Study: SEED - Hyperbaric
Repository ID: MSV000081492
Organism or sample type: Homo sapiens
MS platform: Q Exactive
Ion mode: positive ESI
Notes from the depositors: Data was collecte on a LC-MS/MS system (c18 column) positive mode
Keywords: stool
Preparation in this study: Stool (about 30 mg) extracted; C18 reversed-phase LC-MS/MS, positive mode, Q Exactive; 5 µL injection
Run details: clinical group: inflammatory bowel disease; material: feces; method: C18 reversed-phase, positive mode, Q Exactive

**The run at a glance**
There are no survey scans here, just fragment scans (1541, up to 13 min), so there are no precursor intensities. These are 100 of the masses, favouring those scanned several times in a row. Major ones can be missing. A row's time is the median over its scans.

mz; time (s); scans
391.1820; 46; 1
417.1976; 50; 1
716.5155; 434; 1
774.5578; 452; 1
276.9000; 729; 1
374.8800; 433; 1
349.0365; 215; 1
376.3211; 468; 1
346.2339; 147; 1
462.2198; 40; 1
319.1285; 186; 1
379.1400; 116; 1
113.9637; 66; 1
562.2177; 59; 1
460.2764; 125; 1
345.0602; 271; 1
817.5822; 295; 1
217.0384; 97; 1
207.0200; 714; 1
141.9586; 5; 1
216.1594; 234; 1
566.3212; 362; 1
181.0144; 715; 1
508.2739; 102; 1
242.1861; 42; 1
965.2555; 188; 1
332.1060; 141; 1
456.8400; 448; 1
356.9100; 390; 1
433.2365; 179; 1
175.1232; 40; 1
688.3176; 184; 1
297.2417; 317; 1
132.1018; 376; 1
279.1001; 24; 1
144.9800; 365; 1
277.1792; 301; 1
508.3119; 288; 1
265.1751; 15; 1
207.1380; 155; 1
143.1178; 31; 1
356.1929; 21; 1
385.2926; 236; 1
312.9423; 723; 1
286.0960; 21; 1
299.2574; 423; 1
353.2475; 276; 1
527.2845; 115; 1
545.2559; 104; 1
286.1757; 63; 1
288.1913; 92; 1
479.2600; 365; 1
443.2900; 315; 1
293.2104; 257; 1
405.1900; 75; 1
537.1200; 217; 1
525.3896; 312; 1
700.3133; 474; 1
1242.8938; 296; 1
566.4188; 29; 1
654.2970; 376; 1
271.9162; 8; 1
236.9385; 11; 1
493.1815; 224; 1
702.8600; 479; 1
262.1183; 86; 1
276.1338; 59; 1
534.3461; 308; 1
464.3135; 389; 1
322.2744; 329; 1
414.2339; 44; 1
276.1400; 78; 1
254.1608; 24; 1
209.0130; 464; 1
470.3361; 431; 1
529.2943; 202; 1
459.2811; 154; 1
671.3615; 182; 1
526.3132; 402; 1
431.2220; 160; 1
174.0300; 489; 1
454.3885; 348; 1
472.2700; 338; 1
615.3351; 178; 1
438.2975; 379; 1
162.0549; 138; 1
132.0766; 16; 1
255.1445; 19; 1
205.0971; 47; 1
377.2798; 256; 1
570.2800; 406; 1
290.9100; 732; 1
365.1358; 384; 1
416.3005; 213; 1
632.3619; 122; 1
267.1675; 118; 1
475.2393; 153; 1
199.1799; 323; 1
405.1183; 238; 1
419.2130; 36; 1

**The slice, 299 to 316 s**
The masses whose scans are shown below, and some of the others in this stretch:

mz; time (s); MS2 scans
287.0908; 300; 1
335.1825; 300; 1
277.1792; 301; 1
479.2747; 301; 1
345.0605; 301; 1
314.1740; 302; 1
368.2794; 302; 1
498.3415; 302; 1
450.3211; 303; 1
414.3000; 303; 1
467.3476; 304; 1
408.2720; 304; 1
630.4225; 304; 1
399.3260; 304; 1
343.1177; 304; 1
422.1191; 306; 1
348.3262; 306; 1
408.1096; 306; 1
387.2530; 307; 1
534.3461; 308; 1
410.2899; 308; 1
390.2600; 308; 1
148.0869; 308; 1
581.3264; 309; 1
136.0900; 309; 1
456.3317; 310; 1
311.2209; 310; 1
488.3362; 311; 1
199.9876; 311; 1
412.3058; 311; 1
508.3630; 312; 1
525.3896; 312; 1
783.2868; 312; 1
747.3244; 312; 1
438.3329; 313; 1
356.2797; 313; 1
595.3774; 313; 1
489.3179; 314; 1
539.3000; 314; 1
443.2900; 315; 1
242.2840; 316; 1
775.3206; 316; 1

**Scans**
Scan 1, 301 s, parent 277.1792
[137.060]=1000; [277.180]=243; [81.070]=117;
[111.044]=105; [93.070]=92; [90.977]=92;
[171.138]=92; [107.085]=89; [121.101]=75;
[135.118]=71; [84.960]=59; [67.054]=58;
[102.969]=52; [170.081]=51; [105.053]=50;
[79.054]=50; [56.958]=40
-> The ion is C17H25O3+. This scan alone may not settle the call. Confidence 0.91.
Assigned peaks: m/z 277.180 precursor; m/z 171.138 C10H19O2+; m/z 137.060 C8H9O2+; m/z 135.118 C10H15+; m/z 121.101 C9H13+; m/z 111.044 C6H7O2+; m/z 107.085 C8H11+; m/z 93.070 C7H9+; m/z 81.070 C6H9+; m/z 79.054 C6H7+; m/z 67.054 C5H7+

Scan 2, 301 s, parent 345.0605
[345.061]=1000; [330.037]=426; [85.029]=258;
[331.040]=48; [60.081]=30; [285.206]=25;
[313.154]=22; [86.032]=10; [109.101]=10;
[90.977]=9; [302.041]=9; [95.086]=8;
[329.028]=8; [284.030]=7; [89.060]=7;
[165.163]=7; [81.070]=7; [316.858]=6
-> Likely formula C17H12O8 ([M+H]+, ion C17H13O8+). Confidence 0.88. Class: Flavonoids.
Assigned peaks: m/z 345.061 precursor; m/z 330.037 C16H10O8+•; m/z 85.029 C4H5O2+

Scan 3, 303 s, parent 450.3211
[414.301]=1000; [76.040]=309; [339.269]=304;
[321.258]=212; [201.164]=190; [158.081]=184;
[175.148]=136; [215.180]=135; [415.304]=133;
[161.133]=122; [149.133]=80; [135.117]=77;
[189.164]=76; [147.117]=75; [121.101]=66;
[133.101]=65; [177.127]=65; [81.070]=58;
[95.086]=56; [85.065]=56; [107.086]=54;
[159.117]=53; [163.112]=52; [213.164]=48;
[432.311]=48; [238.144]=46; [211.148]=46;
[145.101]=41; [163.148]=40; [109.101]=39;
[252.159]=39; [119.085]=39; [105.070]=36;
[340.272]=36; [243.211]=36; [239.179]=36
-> Level 2: Glycoursodeoxycholic acid | C26H43NO5 | [M+H]+ | CC(CCC(=O)NCC(=O)O)C1CCC2C3C(O)CC4CC(O)CCC4(C)C3CCC12C. (Lipids and lipid-like molecules > Steroids and steroid derivatives).
Assigned peaks: m/z 432.311 C26H42NO4+ (loss of H2O); m/z 414.301 C26H40NO3+ (loss of 2 H2O); m/z 339.269 C24H35O+; m/z 321.258 C24H33+; m/z 252.159 C14H22NO3+; m/z 243.211 C18H27+; m/z 239.179 C18H23+; m/z 238.144 C13H20NO3+; m/z 215.180 C16H23+; m/z 213.164 C16H21+; m/z 211.148 C16H19+; m/z 201.164 C15H21+; m/z 189.164 C14H21+; m/z 177.127 C12H17O+; m/z 175.148 C13H19+; m/z 163.148 C12H19+; m/z 163.112 C11H15O+; m/z 161.133 C12H17+; m/z 159.117 C12H15+; m/z 158.081 C7H12NO3+ from *C(C)CCC(=O)NCC(=O)O; m/z 149.133 C11H17+; m/z 147.117 C11H15+; m/z 145.101 C11H13+; m/z 135.117 C10H15+; m/z 133.101 C10H13+; m/z 121.101 C9H13+; m/z 119.085 C9H11+; m/z 109.101 C8H13+; m/z 107.086 C8H11+; m/z 105.070 C8H9+; m/z 95.086 C7H11+; m/z 85.065 C5H9O+; m/z 81.070 C6H9+; m/z 76.040 C2H6NO2+

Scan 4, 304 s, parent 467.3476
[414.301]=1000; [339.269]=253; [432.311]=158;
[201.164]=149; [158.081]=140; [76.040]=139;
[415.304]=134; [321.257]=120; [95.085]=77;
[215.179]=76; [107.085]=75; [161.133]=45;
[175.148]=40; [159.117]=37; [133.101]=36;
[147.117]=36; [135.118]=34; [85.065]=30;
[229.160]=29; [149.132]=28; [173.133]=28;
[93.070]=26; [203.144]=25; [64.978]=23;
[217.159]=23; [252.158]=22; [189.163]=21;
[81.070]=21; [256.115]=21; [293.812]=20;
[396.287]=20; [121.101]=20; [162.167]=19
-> Comes out with scan 3, and together they fit one molecule, C26H43NO5, as [M+H]+ there and [M+NH4]+ here. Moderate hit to Glycoursodeoxycholic acid, CC(CCC(=O)NCC(=O)O)C1CCC2C3C(O)CC4CC(O)CCC4(C)C3CCC12C; C26H43NO5 as [M+NH4]+. The formula is firmer than the structure. Compound class: Lipids and lipid-like molecules > Steroids and steroid derivatives.
Assigned peaks: m/z 432.311 C26H42NO4+ (loss of H2O + NH3); m/z 414.301 C26H40NO3+ (loss of 2 H2O + NH3); m/z 339.269 C24H35O+; m/z 321.257 C24H33+; m/z 215.179 C16H23+; m/z 201.164 C15H21+; m/z 189.163 C14H21+; m/z 175.148 C13H19+; m/z 161.133 C12H17+; m/z 159.117 C12H15+; m/z 158.081 C7H12NO3+; m/z 149.132 C11H17+; m/z 147.117 C11H15+; m/z 133.101 C10H13+; m/z 81.070 C6H9+; m/z 76.040 C2H6NO2+

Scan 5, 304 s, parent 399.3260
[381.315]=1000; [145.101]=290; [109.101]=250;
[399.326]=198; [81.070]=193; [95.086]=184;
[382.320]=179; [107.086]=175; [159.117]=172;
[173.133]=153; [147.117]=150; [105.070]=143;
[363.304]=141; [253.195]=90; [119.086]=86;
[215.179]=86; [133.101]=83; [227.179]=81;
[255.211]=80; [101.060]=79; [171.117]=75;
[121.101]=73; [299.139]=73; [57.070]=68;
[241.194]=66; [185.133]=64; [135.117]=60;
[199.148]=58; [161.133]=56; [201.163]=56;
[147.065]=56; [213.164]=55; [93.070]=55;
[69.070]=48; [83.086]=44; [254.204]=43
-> The ion is C27H43O2+. Confidence 1.00. Class: Steroids and steroid derivatives.
Assigned peaks: m/z 399.326 precursor; m/z 381.315 C27H41O+ (loss of H2O); m/z 363.304 C27H39+ (loss of 2 H2O); m/z 255.211 C19H27+; m/z 253.195 C19H25+; m/z 241.194 C18H25+; m/z 227.179 C17H23+; m/z 215.179 C16H23+; m/z 213.164 C16H21+; m/z 201.163 C15H21+; m/z 199.148 C15H19+; m/z 185.133 C14H17+; m/z 173.133 C13H17+; m/z 171.117 C13H15+; m/z 161.133 C12H17+; m/z 159.117 C12H15+; m/z 147.117 C11H15+; m/z 145.101 C11H13+; m/z 135.117 C10H15+; m/z 133.101 C10H13+; m/z 121.101 C9H13+; m/z 119.086 C9H11+; m/z 109.101 C8H13+; m/z 107.086 C8H11+; m/z 105.070 C8H9+; m/z 101.060 C5H9O2+; m/z 95.086 C7H11+; m/z 93.070 C7H9+; m/z 83.086 C6H11+; m/z 81.070 C6H9+; m/z 69.070 C5H9+; m/z 57.070 C4H9+

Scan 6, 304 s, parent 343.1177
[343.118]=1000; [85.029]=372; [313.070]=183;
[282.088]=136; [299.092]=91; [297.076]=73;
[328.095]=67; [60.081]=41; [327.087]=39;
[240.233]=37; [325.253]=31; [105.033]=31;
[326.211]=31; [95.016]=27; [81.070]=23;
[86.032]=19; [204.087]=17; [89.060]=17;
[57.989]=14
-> Likely formula C19H18O6 ([M+H]+, ion C19H19O6+). Confidence 0.82. Class: Flavonoids.
Structure candidates for C19H18O6 [M+H]+, most likely first: 0.14 zapotin, COc1cccc(OC)c1-c1cc(=O)c2c(OC)c(OC)ccc2o1; 0.04 Scutellarein tetramethyl ether, COc1ccc(-c2cc(=O)c3c(OC)c(OC)c(OC)cc3o2)cc1; 0.82 none of these
Assigned peaks: m/z 343.118 precursor; m/z 328.095 C18H16O6+•; m/z 327.087 C18H15O6+ (loss of CH4); m/z 313.070 C17H13O6+ (loss of C2H6); m/z 299.092 C17H15O5+ (loss of C2H4O); m/z 297.076 C17H13O5+ (loss of C2H6O); m/z 282.088 C17H14O4+•; m/z 105.033 C7H5O+; m/z 89.060 C4H9O2+; m/z 85.029 C4H5O2+; m/z 81.070 C6H9+

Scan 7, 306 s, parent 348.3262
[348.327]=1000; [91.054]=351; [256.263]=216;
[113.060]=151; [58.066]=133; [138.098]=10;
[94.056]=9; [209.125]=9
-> Likely formula C23H42NO ([M]+, ion C23H42NO+). Confidence 0.96. Class: Benzene and substituted derivatives.
Structure candidates for C23H42NO [M]+, most likely first: 0.20 C[N+](C)(CCCCCCCCCCCCCCO)Cc1ccccc1 (in silico); 0.80 none of these
Assigned peaks: m/z 348.327 precursor; m/z 256.263 C16H34NO+ (loss of C7H8); m/z 91.054 C7H7+; m/z 58.066 C3H8N+

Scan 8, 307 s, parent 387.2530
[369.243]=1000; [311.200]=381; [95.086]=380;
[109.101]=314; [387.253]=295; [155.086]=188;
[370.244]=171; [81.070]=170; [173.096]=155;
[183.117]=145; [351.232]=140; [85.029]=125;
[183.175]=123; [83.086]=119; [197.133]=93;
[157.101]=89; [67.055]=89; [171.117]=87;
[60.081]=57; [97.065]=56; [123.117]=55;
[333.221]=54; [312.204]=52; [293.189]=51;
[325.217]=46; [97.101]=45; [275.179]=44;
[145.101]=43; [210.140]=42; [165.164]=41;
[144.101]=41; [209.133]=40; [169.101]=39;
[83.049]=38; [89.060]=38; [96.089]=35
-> The ion is C24H35O4+. Confidence 1.00.
Assigned peaks: m/z 387.253 precursor; m/z 369.243 C24H33O3+ (loss of H2O); m/z 351.232 C24H31O2+ (loss of 2 H2O); m/z 333.221 C24H29O+ (loss of 3 H2O); m/z 325.217 C22H29O2+ (loss of C2H6O2); m/z 311.200 C21H27O2+ (loss of C3H8O2); m/z 275.179 C21H23+; m/z 197.133 C15H17+; m/z 183.175 C12H23O+; m/z 183.117 C14H15+; m/z 173.096 C12H13O+; m/z 171.117 C13H15+; m/z 165.164 C12H21+; m/z 157.101 C12H13+; m/z 155.086 C12H11+; m/z 145.101 C11H13+; m/z 123.117 C9H15+; m/z 109.101 C8H13+; m/z 97.101 C7H13+; m/z 97.065 C6H9O+; m/z 95.086 C7H11+; m/z 85.029 C4H5O2+; m/z 83.086 C6H11+; m/z 81.070 C6H9+; m/z 67.055 C5H7+

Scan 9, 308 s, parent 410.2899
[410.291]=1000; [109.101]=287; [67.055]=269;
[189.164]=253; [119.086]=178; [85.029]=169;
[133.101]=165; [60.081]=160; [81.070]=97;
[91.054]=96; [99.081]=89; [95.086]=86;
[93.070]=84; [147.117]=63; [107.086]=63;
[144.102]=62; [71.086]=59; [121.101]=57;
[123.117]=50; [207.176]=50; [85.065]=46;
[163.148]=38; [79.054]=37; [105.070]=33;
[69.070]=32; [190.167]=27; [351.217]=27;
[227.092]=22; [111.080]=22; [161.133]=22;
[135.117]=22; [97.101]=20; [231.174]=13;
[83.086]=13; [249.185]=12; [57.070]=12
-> Level 3: CAR 16:3;O | C23H39NO5 | [M+H]+.
Assigned peaks: m/z 410.291 precursor; m/z 351.217 C20H31O5+ (loss of C3H9N); m/z 249.185 C16H25O2+; m/z 231.174 C16H23O+; m/z 227.092 C11H15O5+; m/z 189.164 C14H21+; m/z 163.148 C12H19+; m/z 161.133 C12H17+; m/z 147.117 C11H15+; m/z 144.102 C7H14NO2+; m/z 135.117 C10H15+; m/z 133.101 C10H13+; m/z 123.117 C9H15+; m/z 121.101 C9H13+; m/z 119.086 C9H11+; m/z 111.080 C7H11O+; m/z 109.101 C8H13+; m/z 107.086 C8H11+; m/z 105.070 C8H9+; m/z 99.081 C6H11O+; m/z 97.101 C7H13+; m/z 95.086 C7H11+; m/z 93.070 C7H9+; m/z 91.054 C7H7+; m/z 85.065 C5H9O+; m/z 85.029 C4H5O2+; m/z 83.086 C6H11+; m/z 81.070 C6H9+; m/z 79.054 C6H7+; m/z 71.086 C5H11+; m/z 69.070 C5H9+; m/z 67.055 C5H7+; m/z 60.081 C3H10N+; m/z 57.070 C4H9+

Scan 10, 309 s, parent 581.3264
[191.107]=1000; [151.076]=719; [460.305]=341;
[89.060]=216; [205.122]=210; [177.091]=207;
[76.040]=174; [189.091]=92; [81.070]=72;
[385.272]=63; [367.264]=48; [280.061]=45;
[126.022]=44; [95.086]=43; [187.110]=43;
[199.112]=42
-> Fragments with one fitting formula: 89.060 C4H9O2+, 81.070 C6H9+, 76.040 C2H6NO2+. Commonly read as 89.060 (polyethylene glycol unit), though other structures fit.

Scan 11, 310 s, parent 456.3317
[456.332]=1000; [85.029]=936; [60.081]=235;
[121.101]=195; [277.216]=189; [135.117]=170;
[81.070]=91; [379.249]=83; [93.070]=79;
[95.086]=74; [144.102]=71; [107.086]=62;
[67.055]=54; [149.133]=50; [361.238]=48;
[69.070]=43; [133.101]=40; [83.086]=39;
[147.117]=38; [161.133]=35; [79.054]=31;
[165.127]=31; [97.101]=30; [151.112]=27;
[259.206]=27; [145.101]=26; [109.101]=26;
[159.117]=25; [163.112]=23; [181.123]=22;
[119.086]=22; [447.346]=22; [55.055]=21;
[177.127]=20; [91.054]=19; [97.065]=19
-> acylcarnitine; CAR 18:2;O2; C25H45NO6; [M+H]+.
Assigned peaks: m/z 456.332 precursor; m/z 379.249 C22H35O5+; m/z 361.238 C22H33O4+; m/z 277.216 C18H29O2+; m/z 149.133 C11H17+; m/z 147.117 C11H15+; m/z 144.102 C7H14NO2+; m/z 135.117 C10H15+; m/z 133.101 C10H13+; m/z 121.101 C9H13+; m/z 107.086 C8H11+; m/z 95.086 C7H11+; m/z 93.070 C7H9+; m/z 85.029 C4H5O2+; m/z 83.086 C6H11+; m/z 81.070 C6H9+; m/z 69.070 C5H9+; m/z 67.055 C5H7+; m/z 60.081 C3H10N+

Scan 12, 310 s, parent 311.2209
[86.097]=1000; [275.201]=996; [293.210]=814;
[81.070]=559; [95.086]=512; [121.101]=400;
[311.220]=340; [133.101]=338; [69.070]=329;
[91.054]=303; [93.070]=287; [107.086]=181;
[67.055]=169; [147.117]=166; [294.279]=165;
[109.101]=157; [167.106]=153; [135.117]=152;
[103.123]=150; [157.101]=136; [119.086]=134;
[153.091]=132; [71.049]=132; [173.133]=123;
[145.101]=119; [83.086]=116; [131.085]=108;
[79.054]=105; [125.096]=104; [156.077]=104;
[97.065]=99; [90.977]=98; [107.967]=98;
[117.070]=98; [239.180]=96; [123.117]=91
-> Mass differences fit H2O to 293.210, 2 H2O to 275.201. Fragments with one fitting formula: 147.117 C11H15+, 135.117 C10H15+, 133.101 C10H13+, 125.096 C8H13O+, 123.117 C9H15+, 121.101 C9H13+, 119.086 C9H11+, 109.101 C8H13+, 107.086 C8H11+, 103.123 C5H15N2+, 97.065 C6H9O+, 95.086 C7H11+, 93.070 C7H9+, 91.054 C7H7+, 86.097 C5H12N+, 83.086 C6H11+, 81.070 C6H9+, 79.054 C6H7+, 71.049 C4H7O+, 69.070 C5H9+, 67.055 C5H7+. Commonly read as 91.054 (benzyl or tropylium), 86.097 (leucine or isoleucine immonium), though other structures fit.

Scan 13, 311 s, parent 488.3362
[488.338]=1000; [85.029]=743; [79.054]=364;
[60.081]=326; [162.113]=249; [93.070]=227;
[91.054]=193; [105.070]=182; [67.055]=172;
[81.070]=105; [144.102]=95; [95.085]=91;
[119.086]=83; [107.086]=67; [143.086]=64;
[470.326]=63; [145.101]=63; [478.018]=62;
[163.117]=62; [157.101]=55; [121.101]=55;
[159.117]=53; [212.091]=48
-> The ion is C29H46NO5+. Confidence 0.99. Class: Fatty Acyls.
Assigned peaks: m/z 488.338 precursor; m/z 470.326 C29H44NO4+ (loss of H2O); m/z 162.113 C7H16NO3+; m/z 159.117 C12H15+; m/z 157.101 C12H13+; m/z 145.101 C11H13+; m/z 144.102 C7H14NO2+; m/z 143.086 C11H11+; m/z 121.101 C9H13+; m/z 119.086 C9H11+; m/z 107.086 C8H11+; m/z 105.070 C8H9+; m/z 95.085 C7H11+; m/z 93.070 C7H9+; m/z 91.054 C7H7+; m/z 85.029 C4H5O2+; m/z 81.070 C6H9+; m/z 79.054 C6H7+; m/z 67.055 C5H7+; m/z 60.081 C3H10N+

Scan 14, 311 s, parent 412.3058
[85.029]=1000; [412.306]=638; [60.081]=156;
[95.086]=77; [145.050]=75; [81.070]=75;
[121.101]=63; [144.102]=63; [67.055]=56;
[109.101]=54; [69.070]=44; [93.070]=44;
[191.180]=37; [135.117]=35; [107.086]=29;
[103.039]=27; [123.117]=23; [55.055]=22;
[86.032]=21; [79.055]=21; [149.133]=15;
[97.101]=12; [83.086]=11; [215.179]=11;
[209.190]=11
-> Lipid: CAR 16:2;O (C23H41NO5, [M+H]+).
Assigned peaks: m/z 412.306 precursor; m/z 145.050 C6H9O4+; m/z 144.102 C7H14NO2+; m/z 121.101 C9H13+; m/z 109.101 C8H13+; m/z 95.086 C7H11+; m/z 93.070 C7H9+; m/z 85.029 C4H5O2+; m/z 81.070 C6H9+; m/z 69.070 C5H9+; m/z 67.055 C5H7+; m/z 60.081 C3H10N+

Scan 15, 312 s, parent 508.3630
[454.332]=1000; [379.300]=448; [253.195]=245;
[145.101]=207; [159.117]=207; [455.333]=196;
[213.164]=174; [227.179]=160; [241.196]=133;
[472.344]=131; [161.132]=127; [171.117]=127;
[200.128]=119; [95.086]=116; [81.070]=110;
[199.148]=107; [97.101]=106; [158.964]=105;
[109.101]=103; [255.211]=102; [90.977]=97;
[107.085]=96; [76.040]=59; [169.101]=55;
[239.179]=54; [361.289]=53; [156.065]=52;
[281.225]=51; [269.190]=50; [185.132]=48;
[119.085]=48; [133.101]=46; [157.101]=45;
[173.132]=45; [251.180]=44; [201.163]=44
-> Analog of glycocholic acid (CC(CCC(O)=NCC(=O)O)C1CCC2C3C(O)CC4CC(O)CCC4(C)C3CC(O)C12C); mass difference +42.0470, +C3H6. 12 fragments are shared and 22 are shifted. So [M+H]+ of C29H49NO6. The formula is firmer than the structure.
Assigned peaks: m/z 472.344 C29H46NO4+ (loss of 2 H2O); m/z 454.332 C29H44NO3+ (loss of 3 H2O); m/z 379.300 C27H39O+; m/z 361.289 C27H37+; m/z 269.190 C19H25O+; m/z 255.211 C19H27+; m/z 253.195 C19H25+; m/z 251.180 C19H23+; m/z 241.196 C18H25+; m/z 239.179 C18H23+; m/z 227.179 C17H23+; m/z 213.164 C16H21+; m/z 201.163 C15H21+; m/z 200.128 C10H18NO3+; m/z 199.148 C15H19+; m/z 185.132 C14H17+; m/z 173.132 C13H17+; m/z 171.117 C13H15+; m/z 169.101 C13H13+; m/z 161.132 C12H17+; m/z 159.117 C12H15+; m/z 157.101 C12H13+; m/z 145.101 C11H13+; m/z 133.101 C10H13+; m/z 119.085 C9H11+; m/z 109.101 C8H13+; m/z 107.085 C8H11+; m/z 97.101 C7H13+; m/z 95.086 C7H11+; m/z 81.070 C6H9+; m/z 76.040 C2H6NO2+

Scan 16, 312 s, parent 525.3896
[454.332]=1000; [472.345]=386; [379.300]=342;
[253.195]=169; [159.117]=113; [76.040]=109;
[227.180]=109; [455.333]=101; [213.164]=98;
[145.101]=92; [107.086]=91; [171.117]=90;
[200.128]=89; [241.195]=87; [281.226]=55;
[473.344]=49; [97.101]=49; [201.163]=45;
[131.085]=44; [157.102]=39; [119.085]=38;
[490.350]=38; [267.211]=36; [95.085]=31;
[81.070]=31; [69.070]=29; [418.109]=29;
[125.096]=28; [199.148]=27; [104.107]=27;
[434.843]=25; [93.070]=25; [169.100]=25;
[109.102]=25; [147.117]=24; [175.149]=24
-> Appears at about the same time as scan 15, and the two masses fit one molecule, C29H49NO6, as [M+H]+ there and [M+NH4]+ here. The ion is then C29H53N2O6+.
Structure candidates for C29H49NO6 [M+NH4]+, most likely first: 0.16 CC(CCCC(C)C1CCC2C3C(O)CC4CC(O)CCC4(C)C3CC(O)C12C)C(=O)NCC(=O)O (in silico); 0.84 none of these
Assigned peaks: m/z 454.332 C29H44NO3+; m/z 379.300 C27H39O+; m/z 281.226 C21H29+; m/z 253.195 C19H25+; m/z 241.195 C18H25+; m/z 227.180 C17H23+; m/z 213.164 C16H21+; m/z 201.163 C15H21+; m/z 200.128 C10H18NO3+; m/z 171.117 C13H15+; m/z 159.117 C12H15+; m/z 145.101 C11H13+; m/z 131.085 C10H11+; m/z 107.086 C8H11+; m/z 97.101 C7H13+; m/z 76.040 C2H6NO2+

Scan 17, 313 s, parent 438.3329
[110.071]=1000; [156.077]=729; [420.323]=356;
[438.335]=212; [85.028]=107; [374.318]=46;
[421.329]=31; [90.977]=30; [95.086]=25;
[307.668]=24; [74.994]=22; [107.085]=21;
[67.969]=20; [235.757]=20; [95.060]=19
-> Likely formula C24H43N3O4 ([M+H]+, ion C24H44N3O4+). Confidence 0.99.
Assigned peaks: m/z 438.335 precursor; m/z 420.323 C24H42N3O3+ (loss of H2O); m/z 156.077 C6H10N3O2+; m/z 110.071 C5H8N3+; m/z 85.028 C4H5O2+

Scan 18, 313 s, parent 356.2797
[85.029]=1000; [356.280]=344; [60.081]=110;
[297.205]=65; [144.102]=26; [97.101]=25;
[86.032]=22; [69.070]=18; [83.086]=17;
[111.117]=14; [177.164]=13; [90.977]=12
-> CAR 13:1, C20H37NO4, [M+H]+; acylcarnitine by its class-specific fragments.
Assigned peaks: m/z 356.280 precursor; m/z 297.205 C17H29O4+ (loss of C3H9N); m/z 85.029 C4H5O2+; m/z 60.081 C3H10N+

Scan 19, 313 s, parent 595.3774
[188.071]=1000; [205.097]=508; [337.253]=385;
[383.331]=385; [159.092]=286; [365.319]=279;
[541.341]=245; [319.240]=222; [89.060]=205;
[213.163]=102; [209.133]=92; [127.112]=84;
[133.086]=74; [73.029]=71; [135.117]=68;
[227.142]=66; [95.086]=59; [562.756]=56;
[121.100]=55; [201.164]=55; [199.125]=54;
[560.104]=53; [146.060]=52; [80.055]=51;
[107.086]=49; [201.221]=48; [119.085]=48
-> Fragments with one fitting formula: 159.092 C10H11N2+, 135.117 C10H15+, 133.086 C6H13O3+, 127.112 C8H15O+, 95.086 C7H11+, 89.060 C4H9O2+, 73.029 C3H5O2+. Commonly read as 159.092 (tryptophan immonium), 89.060 (polyethylene glycol unit), though other structures fit.

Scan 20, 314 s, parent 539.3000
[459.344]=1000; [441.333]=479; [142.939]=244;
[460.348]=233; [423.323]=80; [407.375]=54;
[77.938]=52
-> Likely formula C27H48O7S ([M+Na]+, ion C27H48NaO7S+). Confidence 0.90. Class: Steroids and steroid derivatives. This scan alone may not settle the call.
Assigned peaks: m/z 459.344 C27H48NaO4+ (loss of SO3); m/z 441.333 C27H46NaO3+ (loss of H2O4S)

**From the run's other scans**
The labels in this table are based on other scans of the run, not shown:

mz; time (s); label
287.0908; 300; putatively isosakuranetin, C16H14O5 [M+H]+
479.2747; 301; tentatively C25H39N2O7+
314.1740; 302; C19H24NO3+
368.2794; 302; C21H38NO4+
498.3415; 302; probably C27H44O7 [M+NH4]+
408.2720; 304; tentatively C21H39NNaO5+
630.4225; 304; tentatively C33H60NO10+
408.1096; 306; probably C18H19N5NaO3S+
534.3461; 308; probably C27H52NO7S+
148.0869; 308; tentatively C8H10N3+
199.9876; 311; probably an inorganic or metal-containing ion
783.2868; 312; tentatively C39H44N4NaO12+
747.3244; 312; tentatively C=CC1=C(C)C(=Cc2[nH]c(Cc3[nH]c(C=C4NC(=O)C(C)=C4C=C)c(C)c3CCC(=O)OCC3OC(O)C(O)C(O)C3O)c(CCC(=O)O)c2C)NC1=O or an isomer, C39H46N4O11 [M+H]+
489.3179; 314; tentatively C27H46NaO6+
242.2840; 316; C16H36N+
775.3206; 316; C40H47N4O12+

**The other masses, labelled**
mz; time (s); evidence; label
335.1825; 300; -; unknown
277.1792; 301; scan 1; probably C17H25O3+
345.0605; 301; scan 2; probably C17H12O8 [M+H]+
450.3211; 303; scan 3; putatively Glycoursodeoxycholic acid, C26H43NO5 [M+H]+
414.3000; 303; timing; probably [M+H-2H2O]+ of the molecule that gives 450.3211 (putatively Glycoursodeoxycholic acid)
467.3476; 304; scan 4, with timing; probably [M+NH4]+ of the molecule that gives 450.3211 (putatively Glycoursodeoxycholic acid)
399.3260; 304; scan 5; C27H43O2+
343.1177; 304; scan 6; probably C19H18O6 [M+H]+
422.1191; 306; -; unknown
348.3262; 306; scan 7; probably C23H42NO [M]+
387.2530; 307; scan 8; C24H35O4+
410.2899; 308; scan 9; CAR 16:3;O, C23H39NO5 [M+H]+
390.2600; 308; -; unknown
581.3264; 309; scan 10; unknown
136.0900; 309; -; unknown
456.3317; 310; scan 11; CAR 18:2;O2, C25H45NO6 [M+H]+
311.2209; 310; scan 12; unknown
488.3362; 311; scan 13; C29H46NO5+
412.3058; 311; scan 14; CAR 16:2;O, C23H41NO5 [M+H]+
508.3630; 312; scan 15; probably C29H49NO6 [M+H]+
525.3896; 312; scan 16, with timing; probably [M+NH4]+ of the molecule that gives 508.3630 (C29H49NO6)
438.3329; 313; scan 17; probably C24H43N3O4 [M+H]+
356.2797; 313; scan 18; CAR 13:1, C20H37NO4 [M+H]+
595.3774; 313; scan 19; unknown
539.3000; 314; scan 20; probably C27H48O7S [M+Na]+
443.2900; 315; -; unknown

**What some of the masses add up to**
- At 303 s, 3 masses probably come from one molecule, putatively Glycoursodeoxycholic acid (C26H43NO5): 450.3211 [M+H]+, 467.3476 [M+NH4]+ and 414.3000 [M+H-2H2O]+.
- At 312 s, 2 masses probably come from one molecule, C29H49NO6: 508.3630 [M+H]+ and 525.3896 [M+NH4]+.